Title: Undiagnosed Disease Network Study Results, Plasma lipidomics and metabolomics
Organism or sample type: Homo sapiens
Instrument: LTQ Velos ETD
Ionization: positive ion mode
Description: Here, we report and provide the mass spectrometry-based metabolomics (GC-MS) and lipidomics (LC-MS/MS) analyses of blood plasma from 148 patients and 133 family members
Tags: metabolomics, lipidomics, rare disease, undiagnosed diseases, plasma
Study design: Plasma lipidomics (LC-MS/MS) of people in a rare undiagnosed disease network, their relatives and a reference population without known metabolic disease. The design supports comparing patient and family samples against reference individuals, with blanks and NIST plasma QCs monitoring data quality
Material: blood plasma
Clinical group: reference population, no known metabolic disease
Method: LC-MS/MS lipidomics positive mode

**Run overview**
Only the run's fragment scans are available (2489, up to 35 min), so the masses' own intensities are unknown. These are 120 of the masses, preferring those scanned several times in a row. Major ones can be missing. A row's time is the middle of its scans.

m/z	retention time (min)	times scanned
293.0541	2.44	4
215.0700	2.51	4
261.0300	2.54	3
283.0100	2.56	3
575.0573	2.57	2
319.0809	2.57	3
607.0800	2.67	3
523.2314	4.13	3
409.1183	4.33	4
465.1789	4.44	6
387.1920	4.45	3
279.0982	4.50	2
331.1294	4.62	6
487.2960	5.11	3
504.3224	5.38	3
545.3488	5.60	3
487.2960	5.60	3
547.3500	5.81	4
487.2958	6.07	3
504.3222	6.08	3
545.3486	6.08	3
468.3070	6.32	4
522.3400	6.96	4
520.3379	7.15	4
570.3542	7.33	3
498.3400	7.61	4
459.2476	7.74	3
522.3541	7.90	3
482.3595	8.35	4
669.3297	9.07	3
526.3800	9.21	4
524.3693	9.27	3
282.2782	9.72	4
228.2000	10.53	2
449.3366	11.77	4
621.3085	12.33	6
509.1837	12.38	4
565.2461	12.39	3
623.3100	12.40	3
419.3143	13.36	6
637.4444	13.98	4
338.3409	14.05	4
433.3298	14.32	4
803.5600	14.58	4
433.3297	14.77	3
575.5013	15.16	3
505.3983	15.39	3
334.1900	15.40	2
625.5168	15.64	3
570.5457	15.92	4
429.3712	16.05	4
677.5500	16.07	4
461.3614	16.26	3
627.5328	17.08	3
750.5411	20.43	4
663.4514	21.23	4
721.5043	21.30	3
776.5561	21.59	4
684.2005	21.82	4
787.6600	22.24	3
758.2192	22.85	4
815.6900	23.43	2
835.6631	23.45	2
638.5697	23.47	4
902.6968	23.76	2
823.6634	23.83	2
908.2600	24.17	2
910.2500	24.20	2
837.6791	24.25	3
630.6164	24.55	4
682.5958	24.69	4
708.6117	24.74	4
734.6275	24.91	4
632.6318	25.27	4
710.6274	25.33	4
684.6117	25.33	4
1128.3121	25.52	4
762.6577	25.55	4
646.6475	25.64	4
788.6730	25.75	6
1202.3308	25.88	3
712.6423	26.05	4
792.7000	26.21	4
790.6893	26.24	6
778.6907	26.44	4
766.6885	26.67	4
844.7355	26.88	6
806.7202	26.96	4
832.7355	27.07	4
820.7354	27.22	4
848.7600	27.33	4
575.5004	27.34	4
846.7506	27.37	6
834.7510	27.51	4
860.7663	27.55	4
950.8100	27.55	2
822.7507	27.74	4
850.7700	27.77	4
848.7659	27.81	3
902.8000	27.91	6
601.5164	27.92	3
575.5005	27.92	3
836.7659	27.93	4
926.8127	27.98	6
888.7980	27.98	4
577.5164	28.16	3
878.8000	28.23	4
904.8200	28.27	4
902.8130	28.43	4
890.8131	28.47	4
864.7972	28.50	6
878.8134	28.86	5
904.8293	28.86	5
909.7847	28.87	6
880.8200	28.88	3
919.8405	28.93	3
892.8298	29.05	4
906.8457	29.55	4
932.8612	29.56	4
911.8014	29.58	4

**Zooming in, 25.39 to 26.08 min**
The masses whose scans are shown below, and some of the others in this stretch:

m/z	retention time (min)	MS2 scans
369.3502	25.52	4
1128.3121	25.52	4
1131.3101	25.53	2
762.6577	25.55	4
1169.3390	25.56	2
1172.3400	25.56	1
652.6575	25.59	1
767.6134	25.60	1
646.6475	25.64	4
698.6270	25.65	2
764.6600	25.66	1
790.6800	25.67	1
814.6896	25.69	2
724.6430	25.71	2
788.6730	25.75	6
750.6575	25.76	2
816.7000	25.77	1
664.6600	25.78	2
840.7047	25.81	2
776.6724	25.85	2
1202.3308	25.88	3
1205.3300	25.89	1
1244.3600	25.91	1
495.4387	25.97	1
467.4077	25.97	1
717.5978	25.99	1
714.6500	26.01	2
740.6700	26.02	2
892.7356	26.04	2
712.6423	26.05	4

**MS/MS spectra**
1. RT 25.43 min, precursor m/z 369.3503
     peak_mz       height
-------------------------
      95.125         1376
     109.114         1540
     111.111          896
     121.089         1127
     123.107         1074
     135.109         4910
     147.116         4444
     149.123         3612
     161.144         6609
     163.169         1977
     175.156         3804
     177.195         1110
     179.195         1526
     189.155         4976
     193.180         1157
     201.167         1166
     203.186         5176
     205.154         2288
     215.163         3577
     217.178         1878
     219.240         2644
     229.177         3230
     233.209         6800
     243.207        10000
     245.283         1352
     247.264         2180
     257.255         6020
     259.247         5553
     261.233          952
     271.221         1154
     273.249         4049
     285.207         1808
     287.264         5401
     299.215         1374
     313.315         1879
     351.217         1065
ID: Tentative composition C27H45+. This scan alone may not settle the call. Much of the strong signal is not assigned to this ion.

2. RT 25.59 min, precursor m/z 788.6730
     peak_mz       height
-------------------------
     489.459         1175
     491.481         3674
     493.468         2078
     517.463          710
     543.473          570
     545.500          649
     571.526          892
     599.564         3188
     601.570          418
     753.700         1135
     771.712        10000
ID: Tentative composition C49H90NO6+. Much of the strong signal is not assigned to this ion.

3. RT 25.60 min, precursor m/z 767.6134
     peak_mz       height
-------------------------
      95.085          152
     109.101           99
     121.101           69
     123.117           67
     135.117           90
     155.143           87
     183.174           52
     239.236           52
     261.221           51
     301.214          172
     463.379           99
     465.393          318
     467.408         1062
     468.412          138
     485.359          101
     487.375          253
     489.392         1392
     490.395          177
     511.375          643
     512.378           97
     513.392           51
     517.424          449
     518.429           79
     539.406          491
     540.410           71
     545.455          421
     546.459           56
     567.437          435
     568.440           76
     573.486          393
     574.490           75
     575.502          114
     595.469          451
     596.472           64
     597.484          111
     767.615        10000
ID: Likely formula C47H84O6 ([M+Na]+, ion C47H84NaO6+). Confidence 0.97. Likely class: Glycerolipids.
Assigned peaks: 767.615 C47H84NaO6+ precursor; 595.469 C37H64NaO4+; 567.437 C35H60NaO4+; 545.455 C35H61O4+; 539.406 C33H56NaO4+; 517.424 C33H57O4+; 511.375 C31H52NaO4+; 487.375 C29H52NaO4+; 467.408 C29H55O4+; 465.393 C29H53O4+; 463.379 C29H51O4+; 301.214 C18H30NaO2+; 155.143 C10H19O+; 135.117 C10H15+; 123.117 C9H15+; 121.101 C9H13+; 109.101 C8H13+; 95.085 C7H11+

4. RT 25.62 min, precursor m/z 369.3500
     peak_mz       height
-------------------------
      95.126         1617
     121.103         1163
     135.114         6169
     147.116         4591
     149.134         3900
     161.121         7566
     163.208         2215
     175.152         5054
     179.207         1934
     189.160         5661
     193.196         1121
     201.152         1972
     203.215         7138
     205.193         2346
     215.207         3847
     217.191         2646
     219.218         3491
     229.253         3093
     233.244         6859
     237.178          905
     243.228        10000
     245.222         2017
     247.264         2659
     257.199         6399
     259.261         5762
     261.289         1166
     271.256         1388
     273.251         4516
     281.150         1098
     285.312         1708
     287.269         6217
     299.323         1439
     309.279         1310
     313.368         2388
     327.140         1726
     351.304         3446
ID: Ion formula C27H45+; adduct and structure open. This scan alone may not settle the call. Much of the strong signal is not assigned to this ion.

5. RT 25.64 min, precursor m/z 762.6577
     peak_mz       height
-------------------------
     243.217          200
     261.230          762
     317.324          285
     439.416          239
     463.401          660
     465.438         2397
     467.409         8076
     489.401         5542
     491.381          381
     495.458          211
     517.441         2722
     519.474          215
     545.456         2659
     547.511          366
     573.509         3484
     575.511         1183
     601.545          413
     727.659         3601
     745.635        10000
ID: Elutes with scan 3, and together they fit one molecule, C47H84O6, as [M+Na]+ there and [M+NH4]+ here. That would make the ion C47H88NO6+.
Assigned peaks: 573.509 C34H69O6+; 545.456 C35H61O4+; 467.409 C29H55O4+

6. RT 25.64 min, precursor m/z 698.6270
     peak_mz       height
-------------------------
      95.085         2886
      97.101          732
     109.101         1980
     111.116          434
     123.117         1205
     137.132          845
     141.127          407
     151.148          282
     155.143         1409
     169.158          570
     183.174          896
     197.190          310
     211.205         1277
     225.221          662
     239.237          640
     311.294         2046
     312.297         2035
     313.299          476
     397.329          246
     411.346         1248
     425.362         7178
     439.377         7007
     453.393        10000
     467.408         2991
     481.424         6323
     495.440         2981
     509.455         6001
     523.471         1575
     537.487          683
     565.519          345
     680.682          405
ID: Level 3: TG 39:0 | C42H80O6 | [M+NH4]+.
Assigned peaks: 537.487 C34H65O4+; 523.471 C33H63O4+; 509.455 C32H61O4+; 495.440 C31H59O4+; 481.424 C30H57O4+; 467.408 C29H55O4+; 453.393 C28H53O4+; 439.377 C27H51O4+; 425.362 C26H49O4+; 411.346 C25H47O4+; 311.294 C20H39O2+; 239.237 C16H31O+; 225.221 C15H29O+; 211.205 C14H27O+; 183.174 C12H23O+; 169.158 C11H21O+; 155.143 C10H19O+; 141.127 C9H17O+; 137.132 C10H17+; 123.117 C9H15+; 111.116 C8H15+; 109.101 C8H13+; 97.101 C7H13+; 95.085 C7H11+

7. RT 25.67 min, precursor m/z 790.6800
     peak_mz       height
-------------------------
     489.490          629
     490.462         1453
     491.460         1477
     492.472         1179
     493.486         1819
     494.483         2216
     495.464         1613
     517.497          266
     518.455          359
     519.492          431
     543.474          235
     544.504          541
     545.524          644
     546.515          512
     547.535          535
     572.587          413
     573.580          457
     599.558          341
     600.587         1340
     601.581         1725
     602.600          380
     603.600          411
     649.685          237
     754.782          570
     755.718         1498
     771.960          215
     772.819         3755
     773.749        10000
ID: Tentative composition C49H90NO6+. The selected precursor is its M+2 isotope peak.

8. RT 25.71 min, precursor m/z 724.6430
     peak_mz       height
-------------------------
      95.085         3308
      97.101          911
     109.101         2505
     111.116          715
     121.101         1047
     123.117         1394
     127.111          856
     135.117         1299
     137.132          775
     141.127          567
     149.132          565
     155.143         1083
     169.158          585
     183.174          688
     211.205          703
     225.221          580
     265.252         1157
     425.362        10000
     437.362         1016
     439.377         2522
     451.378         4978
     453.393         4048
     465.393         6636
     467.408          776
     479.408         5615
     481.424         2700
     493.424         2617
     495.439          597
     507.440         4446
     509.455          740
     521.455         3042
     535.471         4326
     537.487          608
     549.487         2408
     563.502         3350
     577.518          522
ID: triacylglycerol; TG 41:1; C44H82O6; [M+NH4]+.
Assigned peaks: 577.518 C37H69O4+; 563.502 C36H67O4+; 549.487 C35H65O4+; 537.487 C34H65O4+; 535.471 C34H63O4+; 521.455 C33H61O4+; 509.455 C32H61O4+; 507.440 C32H59O4+; 495.439 C31H59O4+; 493.424 C31H57O4+; 481.424 C30H57O4+; 479.408 C30H55O4+; 467.408 C29H55O4+; 465.393 C29H53O4+; 453.393 C28H53O4+; 451.378 C28H51O4+; 439.377 C27H51O4+; 437.362 C27H49O4+; 425.362 C26H49O4+; 265.252 C18H33O+; 225.221 C15H29O+; 211.205 C14H27O+; 183.174 C12H23O+; 169.158 C11H21O+; 155.143 C10H19O+; 149.132 C11H17+; 141.127 C9H17O+; 137.132 C10H17+; 135.117 C10H15+; 127.111 C8H15O+; 123.117 C9H15+; 121.101 C9H13+; 111.116 C8H15+; 109.101 C8H13+; 97.101 C7H13+; 95.085 C7H11+

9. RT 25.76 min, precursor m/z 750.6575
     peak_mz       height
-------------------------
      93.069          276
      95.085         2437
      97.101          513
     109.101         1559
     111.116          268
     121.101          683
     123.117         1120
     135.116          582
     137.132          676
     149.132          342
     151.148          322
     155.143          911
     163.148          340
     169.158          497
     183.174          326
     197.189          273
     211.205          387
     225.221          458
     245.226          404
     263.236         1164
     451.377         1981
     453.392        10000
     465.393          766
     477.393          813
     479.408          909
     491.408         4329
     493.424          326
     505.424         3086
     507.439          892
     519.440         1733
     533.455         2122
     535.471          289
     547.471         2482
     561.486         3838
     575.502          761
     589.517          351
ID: Level 3: TG 43:2 | C46H84O6 | [M+NH4]+.
Assigned peaks: 575.502 C37H67O4+; 561.486 C36H65O4+; 547.471 C35H63O4+; 533.455 C34H61O4+; 519.440 C33H59O4+; 507.439 C32H59O4+; 505.424 C32H57O4+; 491.408 C31H55O4+; 479.408 C30H55O4+; 477.393 C30H53O4+; 465.393 C29H53O4+; 453.392 C28H53O4+; 451.377 C28H51O4+; 263.236 C18H31O+; 245.226 C18H29+; 225.221 C15H29O+; 169.158 C11H21O+; 155.143 C10H19O+; 137.132 C10H17+; 135.116 C10H15+; 123.117 C9H15+; 121.101 C9H13+; 109.101 C8H13+; 97.101 C7H13+; 95.085 C7H11+

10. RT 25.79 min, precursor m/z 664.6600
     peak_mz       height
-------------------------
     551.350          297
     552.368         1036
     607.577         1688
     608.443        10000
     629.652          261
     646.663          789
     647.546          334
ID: Tentative composition C43H86NO3+. This scan alone may not settle the call. Much of the strong signal is not assigned to this ion.

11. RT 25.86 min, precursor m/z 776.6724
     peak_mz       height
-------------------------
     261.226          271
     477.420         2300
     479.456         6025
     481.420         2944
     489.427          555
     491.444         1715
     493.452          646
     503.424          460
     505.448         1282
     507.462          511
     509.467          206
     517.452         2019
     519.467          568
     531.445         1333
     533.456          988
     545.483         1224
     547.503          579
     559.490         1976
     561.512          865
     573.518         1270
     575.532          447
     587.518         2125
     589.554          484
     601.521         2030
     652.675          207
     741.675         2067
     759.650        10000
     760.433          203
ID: Tentative composition C48H90NO6+.

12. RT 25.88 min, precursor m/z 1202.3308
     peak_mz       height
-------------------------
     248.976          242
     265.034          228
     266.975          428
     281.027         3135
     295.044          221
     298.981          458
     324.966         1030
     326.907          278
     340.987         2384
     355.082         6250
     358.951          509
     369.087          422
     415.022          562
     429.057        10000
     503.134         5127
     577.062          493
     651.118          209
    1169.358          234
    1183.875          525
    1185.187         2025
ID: Likely siloxane background ion. This scan alone may not settle the call. Confidence 0.93.

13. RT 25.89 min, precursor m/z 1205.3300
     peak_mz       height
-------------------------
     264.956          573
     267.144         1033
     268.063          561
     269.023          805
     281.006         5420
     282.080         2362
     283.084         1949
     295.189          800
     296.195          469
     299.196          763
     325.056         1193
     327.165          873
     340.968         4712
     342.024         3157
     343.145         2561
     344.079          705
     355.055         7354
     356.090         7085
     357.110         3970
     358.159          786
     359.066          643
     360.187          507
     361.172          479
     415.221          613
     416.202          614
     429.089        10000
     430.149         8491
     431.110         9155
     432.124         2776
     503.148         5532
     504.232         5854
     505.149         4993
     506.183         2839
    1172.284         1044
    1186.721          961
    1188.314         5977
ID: Likely siloxane background ion. This scan alone may not settle the call. Confidence 0.93.

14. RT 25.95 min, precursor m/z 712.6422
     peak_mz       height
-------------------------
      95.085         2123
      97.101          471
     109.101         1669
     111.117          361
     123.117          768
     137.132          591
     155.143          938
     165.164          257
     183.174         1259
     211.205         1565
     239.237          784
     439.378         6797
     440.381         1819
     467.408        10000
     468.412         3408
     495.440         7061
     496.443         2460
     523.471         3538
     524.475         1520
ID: [M+NH4]+ of TG 40:0, C43H82O6 (rule-based lipid annotation).
Assigned peaks: 523.471 C33H63O4+; 495.440 C31H59O4+; 467.408 C29H55O4+; 439.378 C27H51O4+; 239.237 C16H31O+; 211.205 C14H27O+; 183.174 C12H23O+; 155.143 C10H19O+; 137.132 C10H17+; 123.117 C9H15+; 109.101 C8H13+; 97.101 C7H13+; 95.085 C7H11+

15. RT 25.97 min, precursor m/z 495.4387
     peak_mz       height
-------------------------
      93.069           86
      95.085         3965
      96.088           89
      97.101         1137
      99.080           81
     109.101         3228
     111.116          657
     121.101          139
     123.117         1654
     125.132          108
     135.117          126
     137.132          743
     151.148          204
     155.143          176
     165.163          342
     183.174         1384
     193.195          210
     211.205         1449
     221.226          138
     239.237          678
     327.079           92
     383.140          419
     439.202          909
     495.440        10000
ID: Tentative composition C31H59O4+.
Assigned peaks: 495.440 C31H59O4+ precursor; 239.237 C16H31O+; 211.205 C14H27O+; 193.195 C14H25+; 183.174 C12H23O+; 165.163 C12H21+; 155.143 C10H19O+; 151.148 C11H19+; 137.132 C10H17+; 123.117 C9H15+; 111.116 C8H15+; 109.101 C8H13+; 97.101 C7H13+; 95.085 C7H11+

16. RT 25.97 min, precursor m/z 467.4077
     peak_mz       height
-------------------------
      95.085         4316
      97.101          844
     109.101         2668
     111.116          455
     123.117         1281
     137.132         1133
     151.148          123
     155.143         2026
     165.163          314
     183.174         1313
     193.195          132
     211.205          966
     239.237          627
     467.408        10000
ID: Tentative composition C29H55O4+. Confidence 0.66. Likely class: Glycerolipids.
Assigned peaks: 467.408 C29H55O4+ precursor; 239.237 C16H31O+; 211.205 C14H27O+; 183.174 C12H23O+; 165.163 C12H21+; 155.143 C10H19O+; 137.132 C10H17+; 123.117 C9H15+; 111.116 C8H15+; 109.101 C8H13+; 97.101 C7H13+; 95.085 C7H11+

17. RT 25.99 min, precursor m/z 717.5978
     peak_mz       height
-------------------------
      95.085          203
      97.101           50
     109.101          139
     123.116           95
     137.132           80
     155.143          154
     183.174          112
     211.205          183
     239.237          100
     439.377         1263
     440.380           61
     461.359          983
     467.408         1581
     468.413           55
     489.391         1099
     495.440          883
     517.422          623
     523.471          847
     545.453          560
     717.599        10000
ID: Comes out with scan 14, and together they fit one molecule, C43H82O6, as [M+NH4]+ there and [M+Na]+ here. So this ion is probably C43H82NaO6+.
Assigned peaks: 717.599 C43H82NaO6+ precursor; 545.453 C33H62NaO4+; 523.471 C33H63O4+; 517.422 C31H58NaO4+; 495.440 C31H59O4+; 489.391 C29H54NaO4+; 467.408 C29H55O4+; 461.359 C27H50NaO4+; 439.377 C27H51O4+; 239.237 C16H31O+; 211.205 C14H27O+; 183.174 C12H23O+; 155.143 C10H19O+; 137.132 C10H17+; 123.116 C9H15+; 109.101 C8H13+; 95.085 C7H11+

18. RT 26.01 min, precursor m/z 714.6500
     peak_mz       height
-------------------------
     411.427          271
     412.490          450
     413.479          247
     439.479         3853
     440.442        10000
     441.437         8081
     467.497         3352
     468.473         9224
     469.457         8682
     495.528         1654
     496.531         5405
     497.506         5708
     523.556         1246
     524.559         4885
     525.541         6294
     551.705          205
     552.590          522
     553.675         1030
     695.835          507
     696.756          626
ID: Tentative composition C43H86NO6+. The selected precursor is its M+2 isotope peak.

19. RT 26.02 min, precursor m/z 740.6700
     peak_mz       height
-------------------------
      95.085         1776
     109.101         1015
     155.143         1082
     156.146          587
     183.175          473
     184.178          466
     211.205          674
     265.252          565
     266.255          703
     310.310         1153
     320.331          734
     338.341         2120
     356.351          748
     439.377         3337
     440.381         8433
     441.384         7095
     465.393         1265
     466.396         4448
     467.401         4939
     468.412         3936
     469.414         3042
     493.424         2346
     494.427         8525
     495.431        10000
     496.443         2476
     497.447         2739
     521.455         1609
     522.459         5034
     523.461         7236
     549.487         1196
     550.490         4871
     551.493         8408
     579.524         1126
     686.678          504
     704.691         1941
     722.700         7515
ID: By mass alone: 155.143 C10H19O+, 109.101 C8H13+, 95.085 C7H11+. No confident formula. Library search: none.

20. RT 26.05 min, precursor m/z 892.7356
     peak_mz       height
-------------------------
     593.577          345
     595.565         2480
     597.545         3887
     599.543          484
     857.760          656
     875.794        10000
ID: Tentative composition C57H98NO6+. This scan alone may not settle the call. Much of the strong signal is not assigned to this ion.

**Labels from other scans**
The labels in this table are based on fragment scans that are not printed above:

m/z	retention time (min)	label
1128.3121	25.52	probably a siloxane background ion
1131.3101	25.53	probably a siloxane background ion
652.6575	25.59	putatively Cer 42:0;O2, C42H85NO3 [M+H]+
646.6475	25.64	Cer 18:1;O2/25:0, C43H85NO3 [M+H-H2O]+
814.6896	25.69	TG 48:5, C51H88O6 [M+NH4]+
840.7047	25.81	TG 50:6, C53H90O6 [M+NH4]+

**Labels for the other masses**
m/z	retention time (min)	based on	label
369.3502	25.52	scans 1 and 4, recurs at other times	tentatively C27H45+ (the spectrum may be mixed) (perhaps background, or a peak's tail)
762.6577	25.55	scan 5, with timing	probably [M+NH4]+ of the molecule that gives 767.6134 (C47H84O6)
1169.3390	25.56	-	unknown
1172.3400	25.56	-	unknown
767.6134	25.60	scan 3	probably C47H84O6 [M+Na]+
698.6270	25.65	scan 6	TG 39:0, C42H80O6 [M+NH4]+
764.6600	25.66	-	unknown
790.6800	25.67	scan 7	perhaps an isotope peak of C49H90NO6+
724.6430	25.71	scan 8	TG 41:1, C44H82O6 [M+NH4]+
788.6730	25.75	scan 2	tentatively C49H90NO6+ (the spectrum may be mixed)
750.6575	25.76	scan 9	TG 43:2, C46H84O6 [M+NH4]+
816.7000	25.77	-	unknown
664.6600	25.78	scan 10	tentatively C43H86NO3+ (the spectrum may be mixed)
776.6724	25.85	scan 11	tentatively C48H90NO6+
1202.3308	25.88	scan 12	probably a siloxane background ion
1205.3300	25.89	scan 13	probably a siloxane background ion
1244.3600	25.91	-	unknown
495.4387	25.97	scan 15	tentatively C31H59O4+
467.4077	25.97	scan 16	tentatively C29H55O4+
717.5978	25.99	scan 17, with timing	probably [M+Na]+ of the molecule that gives 712.6423 (TG 40:0)
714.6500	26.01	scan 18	perhaps an isotope peak of C43H86NO6+
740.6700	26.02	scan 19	unknown
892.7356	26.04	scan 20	tentatively C57H98NO6+ (the spectrum may be mixed)
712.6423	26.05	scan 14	TG 40:0, C43H82O6 [M+NH4]+

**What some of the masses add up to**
- At 25.60 min, 2 masses probably come from one molecule, C47H84O6: 767.6134 [M+Na]+ and 762.6577 [M+NH4]+.
- At 26.05 min, 2 masses probably come from one molecule, TG 40:0 (C43H82O6): 712.6423 [M+NH4]+ and 717.5978 [M+Na]+.